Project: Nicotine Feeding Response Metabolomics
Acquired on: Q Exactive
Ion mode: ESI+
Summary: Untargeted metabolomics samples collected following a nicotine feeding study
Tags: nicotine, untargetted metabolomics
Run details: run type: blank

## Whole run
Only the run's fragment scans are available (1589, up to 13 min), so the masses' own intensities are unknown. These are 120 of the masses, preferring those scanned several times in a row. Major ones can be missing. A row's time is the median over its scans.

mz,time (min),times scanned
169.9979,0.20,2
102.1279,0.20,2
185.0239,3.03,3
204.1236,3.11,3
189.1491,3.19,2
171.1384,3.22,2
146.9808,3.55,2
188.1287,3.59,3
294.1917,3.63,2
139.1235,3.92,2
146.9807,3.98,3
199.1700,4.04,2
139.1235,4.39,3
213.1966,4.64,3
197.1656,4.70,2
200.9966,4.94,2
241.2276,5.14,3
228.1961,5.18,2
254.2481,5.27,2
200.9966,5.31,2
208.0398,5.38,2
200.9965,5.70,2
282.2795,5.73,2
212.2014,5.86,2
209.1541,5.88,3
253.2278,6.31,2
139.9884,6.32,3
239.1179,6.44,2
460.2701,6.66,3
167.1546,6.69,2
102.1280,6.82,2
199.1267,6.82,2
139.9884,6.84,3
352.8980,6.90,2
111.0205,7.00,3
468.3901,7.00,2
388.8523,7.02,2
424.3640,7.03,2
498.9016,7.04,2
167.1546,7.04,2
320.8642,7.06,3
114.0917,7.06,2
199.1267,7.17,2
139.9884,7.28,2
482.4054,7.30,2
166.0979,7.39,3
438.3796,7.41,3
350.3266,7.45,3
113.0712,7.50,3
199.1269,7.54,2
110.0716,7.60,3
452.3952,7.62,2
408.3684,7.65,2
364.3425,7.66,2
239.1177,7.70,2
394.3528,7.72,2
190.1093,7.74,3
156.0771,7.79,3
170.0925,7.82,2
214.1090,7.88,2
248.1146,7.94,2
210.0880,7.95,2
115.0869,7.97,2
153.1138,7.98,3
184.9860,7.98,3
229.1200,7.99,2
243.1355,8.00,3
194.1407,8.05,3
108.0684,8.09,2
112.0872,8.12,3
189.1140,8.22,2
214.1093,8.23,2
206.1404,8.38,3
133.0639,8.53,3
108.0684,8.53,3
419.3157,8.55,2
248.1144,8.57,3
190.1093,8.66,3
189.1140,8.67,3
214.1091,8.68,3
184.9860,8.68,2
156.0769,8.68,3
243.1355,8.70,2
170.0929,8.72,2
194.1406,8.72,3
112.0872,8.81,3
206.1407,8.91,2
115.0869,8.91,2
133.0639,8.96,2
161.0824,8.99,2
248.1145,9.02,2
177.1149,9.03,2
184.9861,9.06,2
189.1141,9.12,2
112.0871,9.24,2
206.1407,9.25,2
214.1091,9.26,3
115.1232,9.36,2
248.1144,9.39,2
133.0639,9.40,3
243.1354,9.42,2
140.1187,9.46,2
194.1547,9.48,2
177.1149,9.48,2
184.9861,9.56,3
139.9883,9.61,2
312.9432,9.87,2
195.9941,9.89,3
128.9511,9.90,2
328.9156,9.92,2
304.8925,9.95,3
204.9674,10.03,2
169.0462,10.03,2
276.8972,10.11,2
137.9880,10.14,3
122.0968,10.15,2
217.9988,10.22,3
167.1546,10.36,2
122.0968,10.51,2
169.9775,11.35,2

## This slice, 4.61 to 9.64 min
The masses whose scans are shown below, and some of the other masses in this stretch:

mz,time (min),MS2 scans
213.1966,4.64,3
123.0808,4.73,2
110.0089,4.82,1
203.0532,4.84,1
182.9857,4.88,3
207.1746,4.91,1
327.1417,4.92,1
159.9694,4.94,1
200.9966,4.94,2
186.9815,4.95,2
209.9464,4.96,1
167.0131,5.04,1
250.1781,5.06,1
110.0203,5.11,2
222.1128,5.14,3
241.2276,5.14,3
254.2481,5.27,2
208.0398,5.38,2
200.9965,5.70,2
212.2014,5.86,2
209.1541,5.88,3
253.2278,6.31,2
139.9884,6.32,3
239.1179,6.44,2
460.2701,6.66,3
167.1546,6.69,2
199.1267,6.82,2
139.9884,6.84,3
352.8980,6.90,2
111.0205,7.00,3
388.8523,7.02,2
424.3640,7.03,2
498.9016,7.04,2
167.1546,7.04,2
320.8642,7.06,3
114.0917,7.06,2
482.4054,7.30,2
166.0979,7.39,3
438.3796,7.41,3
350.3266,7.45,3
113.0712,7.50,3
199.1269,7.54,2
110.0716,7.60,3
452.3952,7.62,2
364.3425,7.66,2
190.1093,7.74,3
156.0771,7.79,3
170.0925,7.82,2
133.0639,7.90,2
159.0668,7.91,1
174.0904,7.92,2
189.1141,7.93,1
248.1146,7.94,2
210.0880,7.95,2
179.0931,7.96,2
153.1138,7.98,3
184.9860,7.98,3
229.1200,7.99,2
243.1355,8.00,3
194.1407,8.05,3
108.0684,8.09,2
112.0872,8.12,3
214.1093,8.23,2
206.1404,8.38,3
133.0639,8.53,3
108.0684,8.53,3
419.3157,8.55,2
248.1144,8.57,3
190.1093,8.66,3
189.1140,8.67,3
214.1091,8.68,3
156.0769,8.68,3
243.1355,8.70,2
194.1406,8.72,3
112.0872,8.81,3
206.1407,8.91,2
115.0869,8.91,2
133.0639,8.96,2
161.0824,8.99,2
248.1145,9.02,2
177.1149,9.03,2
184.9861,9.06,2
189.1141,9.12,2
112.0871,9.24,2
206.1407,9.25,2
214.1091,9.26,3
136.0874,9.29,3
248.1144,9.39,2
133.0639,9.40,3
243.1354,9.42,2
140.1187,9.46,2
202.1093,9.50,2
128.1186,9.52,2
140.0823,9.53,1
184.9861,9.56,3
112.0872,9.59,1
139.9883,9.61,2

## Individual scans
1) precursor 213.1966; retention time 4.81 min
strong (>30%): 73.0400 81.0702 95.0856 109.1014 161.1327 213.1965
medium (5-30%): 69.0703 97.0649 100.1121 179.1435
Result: Likely formula C12H24N2O ([M+H]+, ion C12H25N2O+). (p = 0.76).
Annotated peaks: 213.1965: C12H25N2O+ (precursor); 109.1014: C8H13+; 100.1121: C6H14N+; 97.0649: C6H9O+; 95.0856: C7H11+; 81.0702: C6H9+; 73.0400: C2H5N2O+; 69.0703: C5H9+
Chance of each structure for C12H24N2O [M+H]+: 0.20 C=CCCCCCCCCCNC(N)=O (in silico); 0.80 none of these

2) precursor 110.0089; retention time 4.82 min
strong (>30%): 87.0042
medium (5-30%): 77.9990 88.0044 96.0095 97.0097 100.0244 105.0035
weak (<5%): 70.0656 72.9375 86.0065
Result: Probably not a sample metabolite as such: magnesium adduct ion, MgC3H4NO2+. (p = 0.94)

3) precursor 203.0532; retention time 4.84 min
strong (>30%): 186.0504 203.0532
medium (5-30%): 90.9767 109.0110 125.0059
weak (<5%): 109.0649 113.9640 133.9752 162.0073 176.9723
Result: [M+H]+ of C12H10OS, probably Diphenylsulfoxide, [O-][S+](c1ccccc1)c1ccccc1. (p = 0.84). Likely class: Benzene and substituted derivatives.
Annotated peaks: 203.0532: C12H11OS+ (precursor); 125.0059: C6H5OS+ (*[S+]([O-])c1ccccc1); 109.0110: C6H5S+ loss of C6H6O
Chance of each structure for C12H10OS [M+H]+: 0.84 Diphenylsulfoxide, [O-][S+](c1ccccc1)c1ccccc1; 0.16 none of these

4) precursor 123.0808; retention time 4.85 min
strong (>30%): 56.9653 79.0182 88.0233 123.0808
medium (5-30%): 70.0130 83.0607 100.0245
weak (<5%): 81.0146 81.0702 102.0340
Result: Likely formula C8H10O ([M+H]+, ion C8H11O+).

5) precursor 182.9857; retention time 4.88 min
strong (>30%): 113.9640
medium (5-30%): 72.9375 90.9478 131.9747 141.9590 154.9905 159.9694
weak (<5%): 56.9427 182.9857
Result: Likely inorganic or metal-containing ion. (p = 0.80)

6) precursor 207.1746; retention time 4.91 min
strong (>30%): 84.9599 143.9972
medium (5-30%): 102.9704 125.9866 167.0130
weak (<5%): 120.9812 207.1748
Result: Tentative composition C14H23O+. This scan alone may not settle the call. Some main peaks are unassigned, so the spectrum may be mixed.

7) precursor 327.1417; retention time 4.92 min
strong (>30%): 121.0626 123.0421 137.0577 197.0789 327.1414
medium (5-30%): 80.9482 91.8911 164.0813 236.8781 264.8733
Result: Likely formula C14H24O7 ([M+Na]+, ion C14H24NaO7+). This scan alone may not settle the call. (p = 0.81).
Annotated peaks: 327.1414: C14H24NaO7+ (precursor); 197.0789: C8H14NaO4+; 137.0577: C6H10NaO2+; 123.0421: C5H8NaO2+; 121.0626: C6H10NaO+

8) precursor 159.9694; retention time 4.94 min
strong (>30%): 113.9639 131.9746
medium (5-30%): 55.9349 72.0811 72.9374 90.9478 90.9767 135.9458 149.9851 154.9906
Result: Likely inorganic or metal-containing ion. (p = 0.80)

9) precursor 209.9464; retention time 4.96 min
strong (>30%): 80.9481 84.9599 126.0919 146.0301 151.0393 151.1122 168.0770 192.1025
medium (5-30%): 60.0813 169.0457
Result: No formula scored well. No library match.

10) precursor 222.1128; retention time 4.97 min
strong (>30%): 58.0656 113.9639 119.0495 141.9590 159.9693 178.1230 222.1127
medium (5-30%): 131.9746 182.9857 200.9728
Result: Tentative composition C12H16NO3+.

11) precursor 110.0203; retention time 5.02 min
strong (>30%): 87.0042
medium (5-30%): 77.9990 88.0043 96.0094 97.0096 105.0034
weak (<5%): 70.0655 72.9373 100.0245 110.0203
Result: Likely inorganic or metal-containing ion. This scan alone may not settle the call. (p = 0.89)

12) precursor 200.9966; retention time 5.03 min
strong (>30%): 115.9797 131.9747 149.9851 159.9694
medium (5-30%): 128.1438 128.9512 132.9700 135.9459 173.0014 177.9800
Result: Likely inorganic or metal-containing ion. (p = 0.80)

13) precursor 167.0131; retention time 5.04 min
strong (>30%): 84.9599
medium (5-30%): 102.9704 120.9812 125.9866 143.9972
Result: Likely inorganic or metal-containing ion. (p = 0.80)

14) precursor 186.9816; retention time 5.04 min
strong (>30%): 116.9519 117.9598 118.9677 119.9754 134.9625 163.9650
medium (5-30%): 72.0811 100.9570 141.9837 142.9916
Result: Likely inorganic or metal-containing ion. (p = 0.80)

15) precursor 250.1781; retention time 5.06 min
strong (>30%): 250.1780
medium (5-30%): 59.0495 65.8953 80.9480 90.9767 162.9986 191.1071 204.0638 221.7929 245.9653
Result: Ion formula C13H25NNaO2+; adduct and structure open. This ion alone may not settle the call.

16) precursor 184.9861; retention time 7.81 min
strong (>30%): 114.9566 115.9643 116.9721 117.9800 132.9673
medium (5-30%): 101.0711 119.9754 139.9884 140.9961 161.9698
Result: Likely inorganic or metal-containing ion. This scan alone may not settle the call. (p = 0.78)

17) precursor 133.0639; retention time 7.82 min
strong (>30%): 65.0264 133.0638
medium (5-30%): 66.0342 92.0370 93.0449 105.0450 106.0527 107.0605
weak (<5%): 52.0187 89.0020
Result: Tentative composition C9H9O+. This spectrum alone may not be enough to confirm it.

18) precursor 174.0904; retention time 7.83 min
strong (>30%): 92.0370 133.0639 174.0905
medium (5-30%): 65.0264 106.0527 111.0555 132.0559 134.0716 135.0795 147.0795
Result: Precursor loses HCN to 147.0795. No formula scored well. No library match.

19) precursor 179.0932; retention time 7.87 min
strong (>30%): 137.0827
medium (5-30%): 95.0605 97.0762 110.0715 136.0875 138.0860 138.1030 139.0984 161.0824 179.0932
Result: Likely formula C8H10N4O ([M+H]+, ion C8H11N4O+). (p = 0.85).
Annotated peaks: 179.0932: C8H11N4O+ (precursor); 161.0824: C8H9N4+ loss of H2O; 137.0827: C6H9N4+ loss of C2H2O; 136.0875: C7H10N3+ loss of HNCO; 110.0715: C5H8N3+ loss of C3H3NO; 97.0762: C5H9N2+ loss of C3H2N2O; 95.0605: C5H7N2+ loss of C3H4N2O

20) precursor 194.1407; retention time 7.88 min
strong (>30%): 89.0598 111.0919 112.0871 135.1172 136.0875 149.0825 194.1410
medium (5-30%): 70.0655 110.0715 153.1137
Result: Ion formula C9H16N5+; adduct and structure open. This ion alone may not settle the call. (p = 0.94).
Annotated peaks: 194.1410: C9H16N5+ (precursor); 153.1137: C7H13N4+ loss of C2H3N; 149.0825: C7H9N4+ loss of C2H7N; 136.0875: C7H10N3+ loss of C2H6N2; 112.0871: C5H10N3+ loss of C4H6N2; 111.0919: C6H11N2+ loss of C3H5N3; 110.0715: C5H8N3+ loss of C4H8N2; 70.0655: C4H8N+

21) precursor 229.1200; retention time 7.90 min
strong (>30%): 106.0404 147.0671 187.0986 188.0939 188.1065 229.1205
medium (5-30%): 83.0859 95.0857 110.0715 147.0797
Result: Tentative composition C11H13N6+. This spectrum alone may not be enough to confirm it. (p = 0.65).
Annotated peaks: 229.1205: C11H13N6+ (precursor); 188.0939: C9H10N5+ loss of C2H3N; 187.0986: C10H11N4+ loss of CH2N2; 147.0671: C7H7N4+ loss of C4H6N2; 110.0715: C5H8N3+; 106.0404: C5H4N3+; 95.0857: C7H11+

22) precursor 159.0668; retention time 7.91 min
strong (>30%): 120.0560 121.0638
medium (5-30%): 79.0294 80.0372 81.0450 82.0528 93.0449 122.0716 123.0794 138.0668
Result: Tentative composition C8H7N4+. This ion alone may not settle the call.

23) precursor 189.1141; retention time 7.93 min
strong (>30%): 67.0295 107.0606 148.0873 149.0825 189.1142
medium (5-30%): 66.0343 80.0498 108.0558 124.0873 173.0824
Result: Ion formula C10H13N4+; adduct and structure open. This scan alone may not settle the call. (p = 0.95).
Annotated peaks: 189.1142: C10H13N4+ (precursor); 173.0824: C9H9N4+ loss of CH4; 149.0825: C7H9N4+ loss of C3H4; 148.0873: C8H10N3+ loss of C2H3N; 124.0873: C6H10N3+ loss of C4H3N; 108.0558: C5H6N3+ loss of C5H7N; 107.0606: C6H7N2+ loss of C4H6N2; 80.0498: C5H6N+; 67.0295: C3H3N2+; 66.0343: C4H4N+

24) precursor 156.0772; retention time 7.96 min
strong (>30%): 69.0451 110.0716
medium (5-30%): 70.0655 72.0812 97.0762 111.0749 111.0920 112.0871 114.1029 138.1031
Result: Tentatively histidine, NC(Cc1c[nH]cn1)C(=O)O (C6H9N3O2, [M+H]+). (p = 0.63).
Annotated peaks: 112.0871: C5H10N3+ loss of CO2; 110.0716: C5H8N3+ loss of CH2O2; 97.0762: C5H9N2+ loss of CHNO2; 72.0812: C4H10N+ loss of C2N2O2; 70.0655: C4H8N+ loss of C2H2N2O2; 69.0451: C3H5N2+ loss of C3H5NO2
Chance of each structure for C6H9N3O2 [M+H]+: 0.63 histidine, NC(Cc1c[nH]cn1)C(=O)O; 0.37 none of these

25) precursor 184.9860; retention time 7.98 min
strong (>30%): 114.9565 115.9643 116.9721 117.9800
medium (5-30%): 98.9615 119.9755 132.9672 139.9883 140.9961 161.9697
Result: Likely inorganic or metal-containing ion. This scan alone may not settle the call. (p = 0.78)

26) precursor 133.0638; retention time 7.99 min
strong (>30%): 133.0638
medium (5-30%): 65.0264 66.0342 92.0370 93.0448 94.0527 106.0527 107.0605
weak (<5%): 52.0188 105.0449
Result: Precursor loses HCN to 106.0527. By mass alone: 66.0342 C4H4N+. No formula scored well. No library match.

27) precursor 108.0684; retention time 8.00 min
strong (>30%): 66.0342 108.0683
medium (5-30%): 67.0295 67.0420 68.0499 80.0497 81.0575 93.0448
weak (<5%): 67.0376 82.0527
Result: Precursor loses HCN to 81.0575. By mass alone: 80.0497 C5H6N+, 68.0499 C4H6N+, 67.0295 C3H3N2+, 66.0342 C4H4N+. No formula scored well. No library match.

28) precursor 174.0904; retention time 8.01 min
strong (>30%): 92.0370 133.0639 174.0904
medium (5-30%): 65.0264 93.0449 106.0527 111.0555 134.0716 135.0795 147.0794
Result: Precursor loses HCN to 147.0794. No formula scored well. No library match.

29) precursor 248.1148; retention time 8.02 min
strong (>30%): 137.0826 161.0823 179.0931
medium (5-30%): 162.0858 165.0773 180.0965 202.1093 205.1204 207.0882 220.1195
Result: Tentative composition C11H14N5O2+. (p = 0.61).
Annotated peaks: 220.1195: C10H14N5O+ loss of CO; 207.0882: C9H11N4O2+ loss of C2H3N; 202.1093: C10H12N5+ loss of CH2O2; 179.0931: C8H11N4O+ loss of C3H3NO; 165.0773: C7H9N4O+ loss of C4H5NO; 161.0823: C8H9N4+ loss of C3H5NO2; 137.0826: C6H9N4+

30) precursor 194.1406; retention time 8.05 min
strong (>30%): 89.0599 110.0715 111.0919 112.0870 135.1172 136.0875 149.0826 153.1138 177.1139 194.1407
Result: Ion formula C9H16N5+; adduct and structure open. This ion alone may not settle the call. (p = 0.96).
Annotated peaks: 194.1407: C9H16N5+ (precursor); 153.1138: C7H13N4+ loss of C2H3N; 149.0826: C7H9N4+ loss of C2H7N; 136.0875: C7H10N3+ loss of C2H6N2; 112.0870: C5H10N3+ loss of C4H6N2; 111.0919: C6H11N2+ loss of C3H5N3; 110.0715: C5H8N3+ loss of C4H8N2

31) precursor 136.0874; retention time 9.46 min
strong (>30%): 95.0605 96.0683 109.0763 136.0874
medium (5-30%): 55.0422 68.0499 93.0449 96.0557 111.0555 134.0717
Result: Ion formula C7H10N3+; adduct and structure open. (p = 0.94).
Annotated peaks: 136.0874: C7H10N3+ (precursor); 109.0763: C6H9N2+ loss of HCN; 96.0557: C4H6N3+ loss of C3H4; 95.0605: C5H7N2+ loss of C2H3N; 93.0449: C5H5N2+ loss of C2H5N; 68.0499: C4H6N+ loss of C3H4N2

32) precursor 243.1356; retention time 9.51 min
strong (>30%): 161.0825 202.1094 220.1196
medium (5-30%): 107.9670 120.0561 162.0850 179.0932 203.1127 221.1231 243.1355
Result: Ion formula C12H15N6+; adduct and structure open. This ion alone may not settle the call. (p = 0.96).
Annotated peaks: 243.1355: C12H15N6+ (precursor); 202.1094: C10H12N5+ loss of C2H3N; 161.0825: C8H9N4+ loss of C4H6N2; 120.0561: C6H6N3+

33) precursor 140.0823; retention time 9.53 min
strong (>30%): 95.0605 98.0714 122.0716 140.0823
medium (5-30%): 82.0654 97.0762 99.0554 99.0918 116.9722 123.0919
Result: Likely formula C6H9N3O ([M+H]+, ion C6H10N3O+). (p = 0.84).
Annotated peaks: 140.0823: C6H10N3O+ (precursor); 122.0716: C6H8N3+ loss of H2O; 99.0554: C4H7N2O+ loss of C2H3N; 98.0714: C4H8N3+ loss of C2H2O; 97.0762: C5H9N2+ loss of HNCO; 95.0605: C5H7N2+ loss of CH3NO; 82.0654: C5H8N+ loss of CH2N2O

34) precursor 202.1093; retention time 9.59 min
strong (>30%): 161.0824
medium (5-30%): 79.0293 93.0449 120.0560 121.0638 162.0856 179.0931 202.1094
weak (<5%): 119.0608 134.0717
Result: Ion formula C10H12N5+; adduct and structure open. (p = 0.99).
Annotated peaks: 202.1094: C10H12N5+ (precursor); 161.0824: C8H9N4+ loss of C2H3N; 134.0717: C7H8N3+ loss of C3H4N2; 120.0560: C6H6N3+ loss of C4H6N2; 93.0449: C5H5N2+; 79.0293: C4H3N2+

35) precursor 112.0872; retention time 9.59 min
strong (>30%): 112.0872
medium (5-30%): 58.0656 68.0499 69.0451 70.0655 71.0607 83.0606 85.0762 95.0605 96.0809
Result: Ion formula C5H10N3+; adduct and structure open. (p = 1.00).
Annotated peaks: 112.0872: C5H10N3+ (precursor); 95.0605: C5H7N2+ loss of NH3; 85.0762: C4H9N2+ loss of HCN; 83.0606: C4H7N2+ loss of CH3N; 71.0607: C3H7N2+ loss of C2H3N; 70.0655: C4H8N+ loss of CH2N2; 69.0451: C3H5N2+ loss of C2H5N; 68.0499: C4H6N+ loss of CH4N2; 58.0656: C3H8N+ loss of C2H2N2

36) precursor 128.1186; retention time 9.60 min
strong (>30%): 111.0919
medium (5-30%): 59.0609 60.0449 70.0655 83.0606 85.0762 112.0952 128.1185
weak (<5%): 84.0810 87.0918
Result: Ion formula C6H14N3+; adduct and structure open. (p = 1.00).
Annotated peaks: 128.1185: C6H14N3+ (precursor); 111.0919: C6H11N2+ loss of NH3; 87.0918: C4H11N2+ loss of C2H3N; 85.0762: C4H9N2+ loss of C2H5N; 83.0606: C4H7N2+ loss of C2H7N; 70.0655: C4H8N+ loss of C2H6N2; 59.0609: C2H7N2+ loss of C4H7N
Chance of each structure for C6H13N3 [M+H]+: 0.10 2-(2-methyl-4,5-dihydroimidazol-1-yl)ethanamine, CC1=NCCN1CCN; 0.90 none of these

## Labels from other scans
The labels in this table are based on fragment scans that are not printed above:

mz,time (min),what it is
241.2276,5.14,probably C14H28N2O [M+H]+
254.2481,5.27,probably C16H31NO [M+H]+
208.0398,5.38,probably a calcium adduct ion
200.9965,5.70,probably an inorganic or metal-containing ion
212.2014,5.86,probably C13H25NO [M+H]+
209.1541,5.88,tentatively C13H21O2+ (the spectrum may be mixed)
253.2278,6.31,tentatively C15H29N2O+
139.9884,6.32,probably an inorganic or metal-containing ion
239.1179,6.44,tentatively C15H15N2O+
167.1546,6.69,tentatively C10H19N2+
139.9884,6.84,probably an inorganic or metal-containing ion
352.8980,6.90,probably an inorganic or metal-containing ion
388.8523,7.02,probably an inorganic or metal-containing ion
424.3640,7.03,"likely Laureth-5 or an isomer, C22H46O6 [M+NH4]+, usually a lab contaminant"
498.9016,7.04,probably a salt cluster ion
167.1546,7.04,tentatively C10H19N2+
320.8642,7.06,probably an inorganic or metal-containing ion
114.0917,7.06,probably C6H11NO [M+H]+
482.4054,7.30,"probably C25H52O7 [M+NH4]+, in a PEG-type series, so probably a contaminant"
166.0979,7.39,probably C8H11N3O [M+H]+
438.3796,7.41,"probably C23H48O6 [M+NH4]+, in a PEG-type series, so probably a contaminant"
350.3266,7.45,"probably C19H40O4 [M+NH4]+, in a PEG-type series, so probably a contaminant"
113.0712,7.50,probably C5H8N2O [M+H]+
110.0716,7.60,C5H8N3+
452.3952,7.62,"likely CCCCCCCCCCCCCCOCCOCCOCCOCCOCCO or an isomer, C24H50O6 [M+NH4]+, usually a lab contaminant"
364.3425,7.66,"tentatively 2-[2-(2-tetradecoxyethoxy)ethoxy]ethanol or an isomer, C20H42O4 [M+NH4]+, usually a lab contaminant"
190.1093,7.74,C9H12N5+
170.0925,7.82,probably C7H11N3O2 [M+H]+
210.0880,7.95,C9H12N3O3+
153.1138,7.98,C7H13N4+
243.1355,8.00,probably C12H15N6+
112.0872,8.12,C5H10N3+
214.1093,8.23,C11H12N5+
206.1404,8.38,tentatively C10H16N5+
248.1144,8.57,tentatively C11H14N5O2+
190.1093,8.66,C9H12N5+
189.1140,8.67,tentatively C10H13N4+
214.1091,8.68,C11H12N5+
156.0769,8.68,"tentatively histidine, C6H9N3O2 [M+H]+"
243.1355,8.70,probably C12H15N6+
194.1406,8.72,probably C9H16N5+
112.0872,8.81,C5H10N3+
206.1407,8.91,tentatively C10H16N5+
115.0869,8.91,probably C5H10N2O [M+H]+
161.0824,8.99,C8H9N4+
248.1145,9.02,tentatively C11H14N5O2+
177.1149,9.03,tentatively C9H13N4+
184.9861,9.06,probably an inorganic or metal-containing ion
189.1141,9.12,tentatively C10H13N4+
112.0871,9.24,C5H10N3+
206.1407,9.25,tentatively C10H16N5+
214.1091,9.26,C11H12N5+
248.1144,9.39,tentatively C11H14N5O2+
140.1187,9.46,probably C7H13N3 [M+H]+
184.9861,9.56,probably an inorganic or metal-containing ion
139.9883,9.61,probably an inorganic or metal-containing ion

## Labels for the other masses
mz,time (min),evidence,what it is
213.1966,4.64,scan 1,probably C12H24N2O [M+H]+
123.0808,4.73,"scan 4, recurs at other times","probably C8H10O [M+H]+ (perhaps background, or a peak's tail)"
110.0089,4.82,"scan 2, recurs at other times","probably a magnesium adduct ion (perhaps background, or a peak's tail)"
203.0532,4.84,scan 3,"likely Diphenylsulfoxide, C12H10OS [M+H]+, usually a lab contaminant"
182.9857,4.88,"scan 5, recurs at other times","probably an inorganic or metal-containing ion (perhaps background, or a peak's tail)"
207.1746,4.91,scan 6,tentatively C14H23O+ (the spectrum may be mixed)
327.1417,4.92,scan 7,probably C14H24O7 [M+Na]+
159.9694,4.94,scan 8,probably an inorganic or metal-containing ion
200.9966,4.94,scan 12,probably an inorganic or metal-containing ion
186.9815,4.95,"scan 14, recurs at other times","probably an inorganic or metal-containing ion (perhaps background, or a peak's tail)"
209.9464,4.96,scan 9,unassigned
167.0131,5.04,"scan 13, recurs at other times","probably an inorganic or metal-containing ion (perhaps background, or a peak's tail)"
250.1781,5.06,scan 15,probably C13H25NNaO2+
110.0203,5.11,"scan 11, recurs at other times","probably an inorganic or metal-containing ion (perhaps background, or a peak's tail)"
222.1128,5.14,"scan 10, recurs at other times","tentatively C12H16NO3+ (perhaps background, or a peak's tail)"
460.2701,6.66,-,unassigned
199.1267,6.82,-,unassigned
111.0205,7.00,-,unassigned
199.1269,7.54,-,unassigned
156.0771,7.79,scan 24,"tentatively histidine, C6H9N3O2 [M+H]+"
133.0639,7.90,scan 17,tentatively C9H9O+
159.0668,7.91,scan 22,tentatively C8H7N4+
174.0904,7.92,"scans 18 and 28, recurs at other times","unassigned (perhaps background, or a peak's tail)"
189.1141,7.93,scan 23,probably C10H13N4+
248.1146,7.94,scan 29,tentatively C11H14N5O2+
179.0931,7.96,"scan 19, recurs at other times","probably C8H10N4O [M+H]+ (perhaps background, or a peak's tail)"
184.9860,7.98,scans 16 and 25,probably an inorganic or metal-containing ion
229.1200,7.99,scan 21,tentatively C11H13N6+
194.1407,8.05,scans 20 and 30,probably C9H16N5+
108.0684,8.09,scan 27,unassigned
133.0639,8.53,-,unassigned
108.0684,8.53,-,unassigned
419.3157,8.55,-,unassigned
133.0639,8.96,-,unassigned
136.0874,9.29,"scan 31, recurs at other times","C7H10N3+ (perhaps background, or a peak's tail)"
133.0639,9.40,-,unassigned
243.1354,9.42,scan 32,probably C12H15N6+
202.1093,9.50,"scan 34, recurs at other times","C10H12N5+ (perhaps background, or a peak's tail)"
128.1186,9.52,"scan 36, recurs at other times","C6H14N3+ (perhaps background, or a peak's tail)"
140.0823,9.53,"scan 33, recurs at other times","probably C6H9N3O [M+H]+ (perhaps background, or a peak's tail)"
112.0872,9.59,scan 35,C5H10N3+